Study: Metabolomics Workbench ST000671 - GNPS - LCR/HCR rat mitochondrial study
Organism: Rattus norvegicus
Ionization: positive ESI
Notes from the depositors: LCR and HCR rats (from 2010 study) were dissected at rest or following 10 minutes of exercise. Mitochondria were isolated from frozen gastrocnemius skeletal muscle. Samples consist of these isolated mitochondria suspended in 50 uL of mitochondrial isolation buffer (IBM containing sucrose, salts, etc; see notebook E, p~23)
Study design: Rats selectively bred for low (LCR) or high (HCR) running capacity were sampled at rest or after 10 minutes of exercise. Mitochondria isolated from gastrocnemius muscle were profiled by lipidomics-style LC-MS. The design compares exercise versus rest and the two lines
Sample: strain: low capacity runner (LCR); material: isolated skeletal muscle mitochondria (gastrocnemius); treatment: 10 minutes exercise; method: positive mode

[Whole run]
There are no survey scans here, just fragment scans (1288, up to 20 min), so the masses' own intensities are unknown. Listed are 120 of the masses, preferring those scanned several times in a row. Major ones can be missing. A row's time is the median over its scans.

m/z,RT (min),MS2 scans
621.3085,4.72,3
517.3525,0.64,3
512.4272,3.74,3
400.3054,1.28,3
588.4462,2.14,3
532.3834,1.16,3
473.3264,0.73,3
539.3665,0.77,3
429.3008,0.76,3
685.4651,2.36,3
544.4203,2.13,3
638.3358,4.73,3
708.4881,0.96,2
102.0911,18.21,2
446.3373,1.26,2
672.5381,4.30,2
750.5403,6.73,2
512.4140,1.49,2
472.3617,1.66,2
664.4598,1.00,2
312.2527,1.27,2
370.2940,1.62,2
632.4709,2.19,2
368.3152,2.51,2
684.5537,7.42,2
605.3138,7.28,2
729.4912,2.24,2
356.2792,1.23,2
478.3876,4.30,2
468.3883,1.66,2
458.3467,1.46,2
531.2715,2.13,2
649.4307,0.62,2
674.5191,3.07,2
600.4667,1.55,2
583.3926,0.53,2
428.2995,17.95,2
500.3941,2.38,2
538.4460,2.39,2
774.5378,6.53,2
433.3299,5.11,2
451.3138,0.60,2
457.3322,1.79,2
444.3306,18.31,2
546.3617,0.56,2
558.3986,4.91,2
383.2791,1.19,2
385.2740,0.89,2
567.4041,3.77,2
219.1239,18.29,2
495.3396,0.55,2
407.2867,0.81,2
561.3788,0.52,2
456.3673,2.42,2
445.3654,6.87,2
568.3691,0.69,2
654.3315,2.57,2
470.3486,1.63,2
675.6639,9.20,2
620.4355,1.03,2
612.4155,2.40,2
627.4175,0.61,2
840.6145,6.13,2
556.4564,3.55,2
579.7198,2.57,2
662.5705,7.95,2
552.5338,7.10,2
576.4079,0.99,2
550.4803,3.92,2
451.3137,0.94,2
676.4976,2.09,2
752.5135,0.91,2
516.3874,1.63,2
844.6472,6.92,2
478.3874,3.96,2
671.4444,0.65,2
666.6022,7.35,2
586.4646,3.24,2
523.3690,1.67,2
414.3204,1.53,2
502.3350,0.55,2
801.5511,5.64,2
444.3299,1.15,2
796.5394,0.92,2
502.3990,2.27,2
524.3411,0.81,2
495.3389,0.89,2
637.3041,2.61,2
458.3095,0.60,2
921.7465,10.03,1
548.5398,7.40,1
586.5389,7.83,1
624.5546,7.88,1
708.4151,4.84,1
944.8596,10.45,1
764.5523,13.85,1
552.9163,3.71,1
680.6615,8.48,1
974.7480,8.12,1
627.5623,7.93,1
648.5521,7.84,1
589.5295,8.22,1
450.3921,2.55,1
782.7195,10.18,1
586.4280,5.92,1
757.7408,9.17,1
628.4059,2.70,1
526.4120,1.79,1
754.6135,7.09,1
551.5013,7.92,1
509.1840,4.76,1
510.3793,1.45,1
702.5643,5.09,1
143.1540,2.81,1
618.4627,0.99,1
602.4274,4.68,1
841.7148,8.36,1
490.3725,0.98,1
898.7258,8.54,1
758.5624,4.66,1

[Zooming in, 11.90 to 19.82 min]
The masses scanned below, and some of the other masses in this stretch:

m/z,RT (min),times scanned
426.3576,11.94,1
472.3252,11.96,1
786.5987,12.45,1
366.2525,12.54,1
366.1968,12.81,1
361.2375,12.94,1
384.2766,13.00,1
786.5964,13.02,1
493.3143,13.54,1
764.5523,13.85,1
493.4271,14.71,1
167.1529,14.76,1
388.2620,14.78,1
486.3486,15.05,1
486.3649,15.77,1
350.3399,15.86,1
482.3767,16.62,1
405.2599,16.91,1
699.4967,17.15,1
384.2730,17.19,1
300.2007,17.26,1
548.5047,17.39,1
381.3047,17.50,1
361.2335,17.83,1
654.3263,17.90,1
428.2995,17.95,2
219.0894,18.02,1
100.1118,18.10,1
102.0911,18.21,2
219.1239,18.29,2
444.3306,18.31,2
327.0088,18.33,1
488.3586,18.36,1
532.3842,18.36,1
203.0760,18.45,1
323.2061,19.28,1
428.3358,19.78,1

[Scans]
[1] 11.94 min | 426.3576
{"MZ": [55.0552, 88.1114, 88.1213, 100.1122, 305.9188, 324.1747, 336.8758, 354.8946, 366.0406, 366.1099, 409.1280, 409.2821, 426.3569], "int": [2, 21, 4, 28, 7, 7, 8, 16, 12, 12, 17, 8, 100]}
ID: Low-mass fragments fit 100.1122 C6H14N+, 88.1114 C5H14N+, 55.0552 C4H7+. No confident formula. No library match.

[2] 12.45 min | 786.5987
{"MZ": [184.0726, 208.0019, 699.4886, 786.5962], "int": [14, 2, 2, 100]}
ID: Composition C44H85NO8P+; not identified further. Class: Glycerophospholipids.
Assigned peaks:
184.0726: C5H15NO4P+
786.5962: C44H85NO8P+ (precursor)

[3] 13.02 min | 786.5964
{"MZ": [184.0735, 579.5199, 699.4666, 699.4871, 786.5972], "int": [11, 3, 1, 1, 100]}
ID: Tentative composition C44H85NO8P+. Class: Glycerophospholipids.
Assigned peaks:
184.0735: C5H15NO4P+
786.5972: C44H85NO8P+ (precursor)

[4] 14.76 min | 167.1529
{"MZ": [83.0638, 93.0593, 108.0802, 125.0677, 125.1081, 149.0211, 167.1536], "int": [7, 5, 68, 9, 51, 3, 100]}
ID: Composition C10H19N2+; not identified further.
Assigned peaks:
108.0802: C7H10N+ loss of C3H9N
125.1081: C7H13N2+ loss of C3H6
167.1536: C10H19N2+ (precursor)

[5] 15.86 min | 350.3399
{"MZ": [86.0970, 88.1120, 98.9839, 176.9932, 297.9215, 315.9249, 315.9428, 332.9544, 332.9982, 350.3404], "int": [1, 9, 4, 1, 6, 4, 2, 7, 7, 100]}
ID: Low-mass fragments fit 88.1120 C5H14N+, 86.0970 C5H12N+. No confident formula. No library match.

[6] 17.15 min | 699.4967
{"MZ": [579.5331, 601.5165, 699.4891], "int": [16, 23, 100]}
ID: Ion C37H73NaO8P+, likely [M+Na]+ of C37H73O8P; structure open. Class: Glycerophospholipids.
Assigned peaks:
579.5331: C35H72NaO4+
601.5165: C37H70NaO4+ loss of H3PO4
699.4891: C37H73NaO8P+ (precursor)

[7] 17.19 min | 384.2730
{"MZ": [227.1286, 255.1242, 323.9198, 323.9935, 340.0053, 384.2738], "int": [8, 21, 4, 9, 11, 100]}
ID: Tentative composition C21H38NO5+.
Assigned peaks:
227.1286: C12H19O4+
255.1242: C13H19O5+
384.2738: C21H38NO5+ (precursor)

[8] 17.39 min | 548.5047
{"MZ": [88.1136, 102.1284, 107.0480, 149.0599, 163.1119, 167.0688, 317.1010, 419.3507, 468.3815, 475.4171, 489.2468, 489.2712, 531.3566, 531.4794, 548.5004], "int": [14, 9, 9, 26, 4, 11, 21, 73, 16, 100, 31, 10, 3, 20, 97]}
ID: [M+NH4]+ of C35H62O3; probably Irganox 1076, CCCCCCCCCCCCCCCCCCOC(=O)CCc1cc(C(C)(C)C)c(O)c(C(C)(C)C)c1 or a near isomer. Class: Fatty Acyls.
Assigned peaks:
149.0599: C9H9O2+
419.3507: C27H47O3+
475.4171: C31H55O3+ loss of C4H11N
531.4794: C35H63O3+ loss of NH3
548.5004: C35H66NO3+ (precursor)
Possible structures for C35H62O3 [M+NH4]+ (probability):
0.39 Irganox 1076, CCCCCCCCCCCCCCCCCCOC(=O)CCc1cc(C(C)(C)C)c(O)c(C(C)(C)C)c1
0.61 other

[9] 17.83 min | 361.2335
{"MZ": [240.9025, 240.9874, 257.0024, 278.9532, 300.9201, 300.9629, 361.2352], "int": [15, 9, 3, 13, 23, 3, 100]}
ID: Tentative composition C20H34NaO4+. This ion alone may not settle the call.

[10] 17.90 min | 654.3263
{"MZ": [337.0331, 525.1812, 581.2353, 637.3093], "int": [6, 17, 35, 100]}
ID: [M+NH4]+ of C33H50O8P2; best candidate, uncertain: CC(C)(C)c1ccc(OP2(=O)OCC3(CO2)COP(=O)(Oc2ccc(C(C)(C)C)cc2C(C)(C)C)OC3)c(C(C)(C)C)c1.
Assigned peaks:
525.1812: C25H35O8P2+
637.3093: C33H51O8P2+ loss of NH3
Possible structures for C33H50O8P2 [M+NH4]+ (probability):
0.62 CC(C)(C)c1ccc(OP2(=O)OCC3(CO2)COP(=O)(Oc2ccc(C(C)(C)C)cc2C(C)(C)C)OC3)c(C(C)(C)C)c1
0.38 other

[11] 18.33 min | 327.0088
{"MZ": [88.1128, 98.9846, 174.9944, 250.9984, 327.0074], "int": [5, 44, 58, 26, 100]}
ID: Tentative composition C9H19Cl3O4P+.

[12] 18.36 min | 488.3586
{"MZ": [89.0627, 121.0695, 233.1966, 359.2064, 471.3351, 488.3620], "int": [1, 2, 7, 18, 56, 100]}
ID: Mass differences fit NH3 to 471.3351. No confident formula. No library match.

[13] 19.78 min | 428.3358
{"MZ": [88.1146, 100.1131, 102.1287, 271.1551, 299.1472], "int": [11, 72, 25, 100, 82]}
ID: Low-mass fragments fit 102.1287 C6H16N+, 100.1131 C6H14N+. No confident formula. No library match.

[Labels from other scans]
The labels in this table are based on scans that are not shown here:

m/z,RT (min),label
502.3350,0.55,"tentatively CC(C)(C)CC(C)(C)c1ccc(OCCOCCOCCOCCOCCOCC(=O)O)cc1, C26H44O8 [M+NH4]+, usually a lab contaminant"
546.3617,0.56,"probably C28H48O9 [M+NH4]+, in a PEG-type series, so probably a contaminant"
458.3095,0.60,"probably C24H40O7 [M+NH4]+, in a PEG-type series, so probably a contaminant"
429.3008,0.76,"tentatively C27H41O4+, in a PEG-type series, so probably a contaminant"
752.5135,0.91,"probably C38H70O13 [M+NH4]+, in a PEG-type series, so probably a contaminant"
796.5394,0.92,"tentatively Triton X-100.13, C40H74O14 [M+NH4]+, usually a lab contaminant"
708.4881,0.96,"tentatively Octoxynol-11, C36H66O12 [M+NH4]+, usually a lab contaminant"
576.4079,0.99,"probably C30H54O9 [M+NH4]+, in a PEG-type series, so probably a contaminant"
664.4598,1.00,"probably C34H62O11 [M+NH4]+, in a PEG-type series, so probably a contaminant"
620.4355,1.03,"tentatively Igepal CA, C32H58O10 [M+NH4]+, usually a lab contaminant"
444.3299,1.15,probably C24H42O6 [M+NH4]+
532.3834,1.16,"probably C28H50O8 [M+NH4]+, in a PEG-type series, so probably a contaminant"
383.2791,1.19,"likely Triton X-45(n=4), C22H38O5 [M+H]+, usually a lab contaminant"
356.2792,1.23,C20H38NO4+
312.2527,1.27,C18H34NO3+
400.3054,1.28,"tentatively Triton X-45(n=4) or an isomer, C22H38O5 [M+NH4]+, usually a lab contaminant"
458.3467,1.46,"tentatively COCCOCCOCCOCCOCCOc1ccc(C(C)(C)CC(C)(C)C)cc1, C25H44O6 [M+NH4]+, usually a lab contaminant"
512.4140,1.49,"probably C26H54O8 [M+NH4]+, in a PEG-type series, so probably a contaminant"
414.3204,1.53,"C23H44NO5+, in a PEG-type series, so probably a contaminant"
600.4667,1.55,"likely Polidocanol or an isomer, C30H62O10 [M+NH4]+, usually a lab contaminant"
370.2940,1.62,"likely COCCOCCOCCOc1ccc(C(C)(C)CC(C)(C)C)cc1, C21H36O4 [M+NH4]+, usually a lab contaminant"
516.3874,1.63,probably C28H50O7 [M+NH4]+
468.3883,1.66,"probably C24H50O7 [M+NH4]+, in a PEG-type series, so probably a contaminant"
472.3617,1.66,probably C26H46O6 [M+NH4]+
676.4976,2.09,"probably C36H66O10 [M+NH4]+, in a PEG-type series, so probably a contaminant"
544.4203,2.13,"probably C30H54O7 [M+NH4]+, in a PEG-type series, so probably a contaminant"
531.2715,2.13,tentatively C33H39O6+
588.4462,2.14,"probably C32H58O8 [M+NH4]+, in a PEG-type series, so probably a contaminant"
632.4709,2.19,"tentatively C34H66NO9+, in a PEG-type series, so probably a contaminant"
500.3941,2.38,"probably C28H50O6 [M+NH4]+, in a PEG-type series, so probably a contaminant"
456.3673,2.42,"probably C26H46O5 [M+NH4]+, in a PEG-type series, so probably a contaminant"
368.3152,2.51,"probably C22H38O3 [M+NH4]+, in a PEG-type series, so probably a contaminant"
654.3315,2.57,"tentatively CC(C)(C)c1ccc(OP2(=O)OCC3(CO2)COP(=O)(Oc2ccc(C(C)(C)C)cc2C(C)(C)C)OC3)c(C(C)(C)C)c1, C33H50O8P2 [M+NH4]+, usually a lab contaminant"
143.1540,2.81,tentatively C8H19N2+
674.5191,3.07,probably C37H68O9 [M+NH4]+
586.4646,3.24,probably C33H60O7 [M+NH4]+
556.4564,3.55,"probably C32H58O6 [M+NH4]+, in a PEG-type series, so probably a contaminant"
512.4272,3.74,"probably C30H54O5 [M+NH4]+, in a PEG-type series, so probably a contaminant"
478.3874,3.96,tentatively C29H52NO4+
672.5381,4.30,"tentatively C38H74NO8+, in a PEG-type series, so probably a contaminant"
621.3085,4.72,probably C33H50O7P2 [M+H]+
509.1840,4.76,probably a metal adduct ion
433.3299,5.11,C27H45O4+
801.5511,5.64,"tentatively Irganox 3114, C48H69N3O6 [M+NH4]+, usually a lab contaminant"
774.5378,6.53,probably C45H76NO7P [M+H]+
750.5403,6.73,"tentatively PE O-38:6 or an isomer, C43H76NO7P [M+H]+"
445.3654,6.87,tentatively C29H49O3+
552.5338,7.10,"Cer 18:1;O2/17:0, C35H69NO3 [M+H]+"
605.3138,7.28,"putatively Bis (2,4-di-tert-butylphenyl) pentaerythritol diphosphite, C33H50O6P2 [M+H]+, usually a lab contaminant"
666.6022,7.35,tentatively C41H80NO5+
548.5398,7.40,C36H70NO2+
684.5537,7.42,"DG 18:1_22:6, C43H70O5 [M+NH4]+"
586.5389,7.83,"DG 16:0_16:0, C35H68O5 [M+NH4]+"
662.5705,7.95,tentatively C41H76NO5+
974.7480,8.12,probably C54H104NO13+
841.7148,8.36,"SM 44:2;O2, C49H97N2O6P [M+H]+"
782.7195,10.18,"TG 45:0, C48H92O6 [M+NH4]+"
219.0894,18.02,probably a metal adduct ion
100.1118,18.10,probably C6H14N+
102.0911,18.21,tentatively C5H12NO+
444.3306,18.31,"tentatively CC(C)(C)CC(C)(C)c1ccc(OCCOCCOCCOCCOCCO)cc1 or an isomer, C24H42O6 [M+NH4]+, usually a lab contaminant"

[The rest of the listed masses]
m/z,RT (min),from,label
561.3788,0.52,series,"probably a PEG-type polymer or detergent, in a series 44.026 Da apart in neutral mass"
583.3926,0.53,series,"probably a PEG-type polymer or detergent, in a series 44.026 Da apart in neutral mass"
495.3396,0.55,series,"probably a PEG-type polymer or detergent, in a series 44.026 Da apart in neutral mass"
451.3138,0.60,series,"probably a PEG-type polymer or detergent, in a series 44.026 Da apart in neutral mass"
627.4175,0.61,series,"probably a PEG-type polymer or detergent, in a series 44.026 Da apart in neutral mass"
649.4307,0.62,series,"probably a PEG-type polymer or detergent, in a series 44.026 Da apart in neutral mass"
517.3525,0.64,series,"probably a PEG-type polymer or detergent, in a series 44.026 Da apart in neutral mass"
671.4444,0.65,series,"probably a PEG-type polymer or detergent, in a series 44.026 Da apart in neutral mass"
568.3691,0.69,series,"probably a PEG-type polymer or detergent, in a series 44.026 Da apart in neutral mass"
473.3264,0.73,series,"probably a PEG-type polymer or detergent, in a series 44.026 Da apart in neutral mass"
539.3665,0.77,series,"probably a PEG-type polymer or detergent, in a series 44.026 Da apart in neutral mass"
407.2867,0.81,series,"probably a PEG-type polymer or detergent, in a series 44.026 Da apart in neutral mass"
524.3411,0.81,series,"probably a PEG-type polymer or detergent, in a series 44.026 Da apart in neutral mass"
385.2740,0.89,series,"probably a PEG-type polymer or detergent, in a series 44.026 Da apart in neutral mass"
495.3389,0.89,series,"probably a PEG-type polymer or detergent, in a series 44.026 Da apart in neutral mass"
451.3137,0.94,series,"probably a PEG-type polymer or detergent, in a series 44.026 Da apart in neutral mass"
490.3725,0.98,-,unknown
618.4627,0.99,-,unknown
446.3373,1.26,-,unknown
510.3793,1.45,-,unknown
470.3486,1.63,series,"probably a PEG-type polymer or detergent, in a series 44.026 Da apart in neutral mass"
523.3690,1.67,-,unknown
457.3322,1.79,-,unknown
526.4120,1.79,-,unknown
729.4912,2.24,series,"probably a PEG-type polymer or detergent, in a series 44.026 Da apart in neutral mass"
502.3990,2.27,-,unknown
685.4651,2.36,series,"probably a PEG-type polymer or detergent, in a series 44.026 Da apart in neutral mass"
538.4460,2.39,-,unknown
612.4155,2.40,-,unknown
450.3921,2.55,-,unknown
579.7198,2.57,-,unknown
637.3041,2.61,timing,"probably [M+H]+ of the molecule that gives 654.3315 (C33H50O8P2), usually a lab contaminant"
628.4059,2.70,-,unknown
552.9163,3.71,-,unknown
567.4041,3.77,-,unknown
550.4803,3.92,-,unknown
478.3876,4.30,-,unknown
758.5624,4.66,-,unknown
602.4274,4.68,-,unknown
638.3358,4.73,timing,probably [M+NH4]+ of the molecule that gives 621.3085 (C33H50O7P2)
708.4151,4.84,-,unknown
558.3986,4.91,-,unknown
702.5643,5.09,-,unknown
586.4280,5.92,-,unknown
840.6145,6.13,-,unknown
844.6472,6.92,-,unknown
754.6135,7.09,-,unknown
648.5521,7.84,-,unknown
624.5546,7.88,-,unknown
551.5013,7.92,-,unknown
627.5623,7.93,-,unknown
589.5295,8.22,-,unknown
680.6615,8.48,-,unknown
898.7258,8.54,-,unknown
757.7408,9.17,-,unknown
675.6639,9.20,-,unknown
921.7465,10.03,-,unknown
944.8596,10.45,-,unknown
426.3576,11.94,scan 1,unknown
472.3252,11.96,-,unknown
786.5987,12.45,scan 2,C44H85NO8P+
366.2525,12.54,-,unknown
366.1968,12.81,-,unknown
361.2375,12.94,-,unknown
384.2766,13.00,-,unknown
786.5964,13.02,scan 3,tentatively C44H85NO8P+
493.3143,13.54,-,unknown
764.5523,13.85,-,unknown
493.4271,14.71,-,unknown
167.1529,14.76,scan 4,C10H19N2+
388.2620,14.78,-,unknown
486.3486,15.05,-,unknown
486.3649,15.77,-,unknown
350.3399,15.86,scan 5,unknown
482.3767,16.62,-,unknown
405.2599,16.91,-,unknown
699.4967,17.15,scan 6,probably C37H73O8P [M+Na]+
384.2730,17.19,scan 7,tentatively C21H38NO5+
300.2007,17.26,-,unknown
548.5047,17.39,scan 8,"likely Irganox 1076 or an isomer, C35H62O3 [M+NH4]+, usually a lab contaminant"
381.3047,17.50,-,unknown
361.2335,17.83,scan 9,tentatively C20H34NaO4+
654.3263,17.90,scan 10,"tentatively CC(C)(C)c1ccc(OP2(=O)OCC3(CO2)COP(=O)(Oc2ccc(C(C)(C)C)cc2C(C)(C)C)OC3)c(C(C)(C)C)c1, C33H50O8P2 [M+NH4]+, usually a lab contaminant"
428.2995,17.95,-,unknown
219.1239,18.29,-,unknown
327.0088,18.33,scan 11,tentatively C9H19Cl3O4P+
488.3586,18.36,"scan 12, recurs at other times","unknown (perhaps background, or a peak's tail)"
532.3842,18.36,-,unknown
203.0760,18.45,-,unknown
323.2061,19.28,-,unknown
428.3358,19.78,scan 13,unknown

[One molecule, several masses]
- At 2.57 min, 2 masses probably come from one molecule, tentatively CC(C)(C)c1ccc(OP2(=O)OCC3(CO2)COP(=O)(Oc2ccc(C(C)(C)C)cc2C(C)(C)C)OC3)c(C(C)(C)C)c1 (C33H50O8P2), usually a lab contaminant: 654.3315 [M+NH4]+ and 637.3041 [M+H]+.
- At 4.72 min, 2 masses probably come from one molecule, C33H50O7P2: 621.3085 [M+H]+ and 638.3358 [M+NH4]+.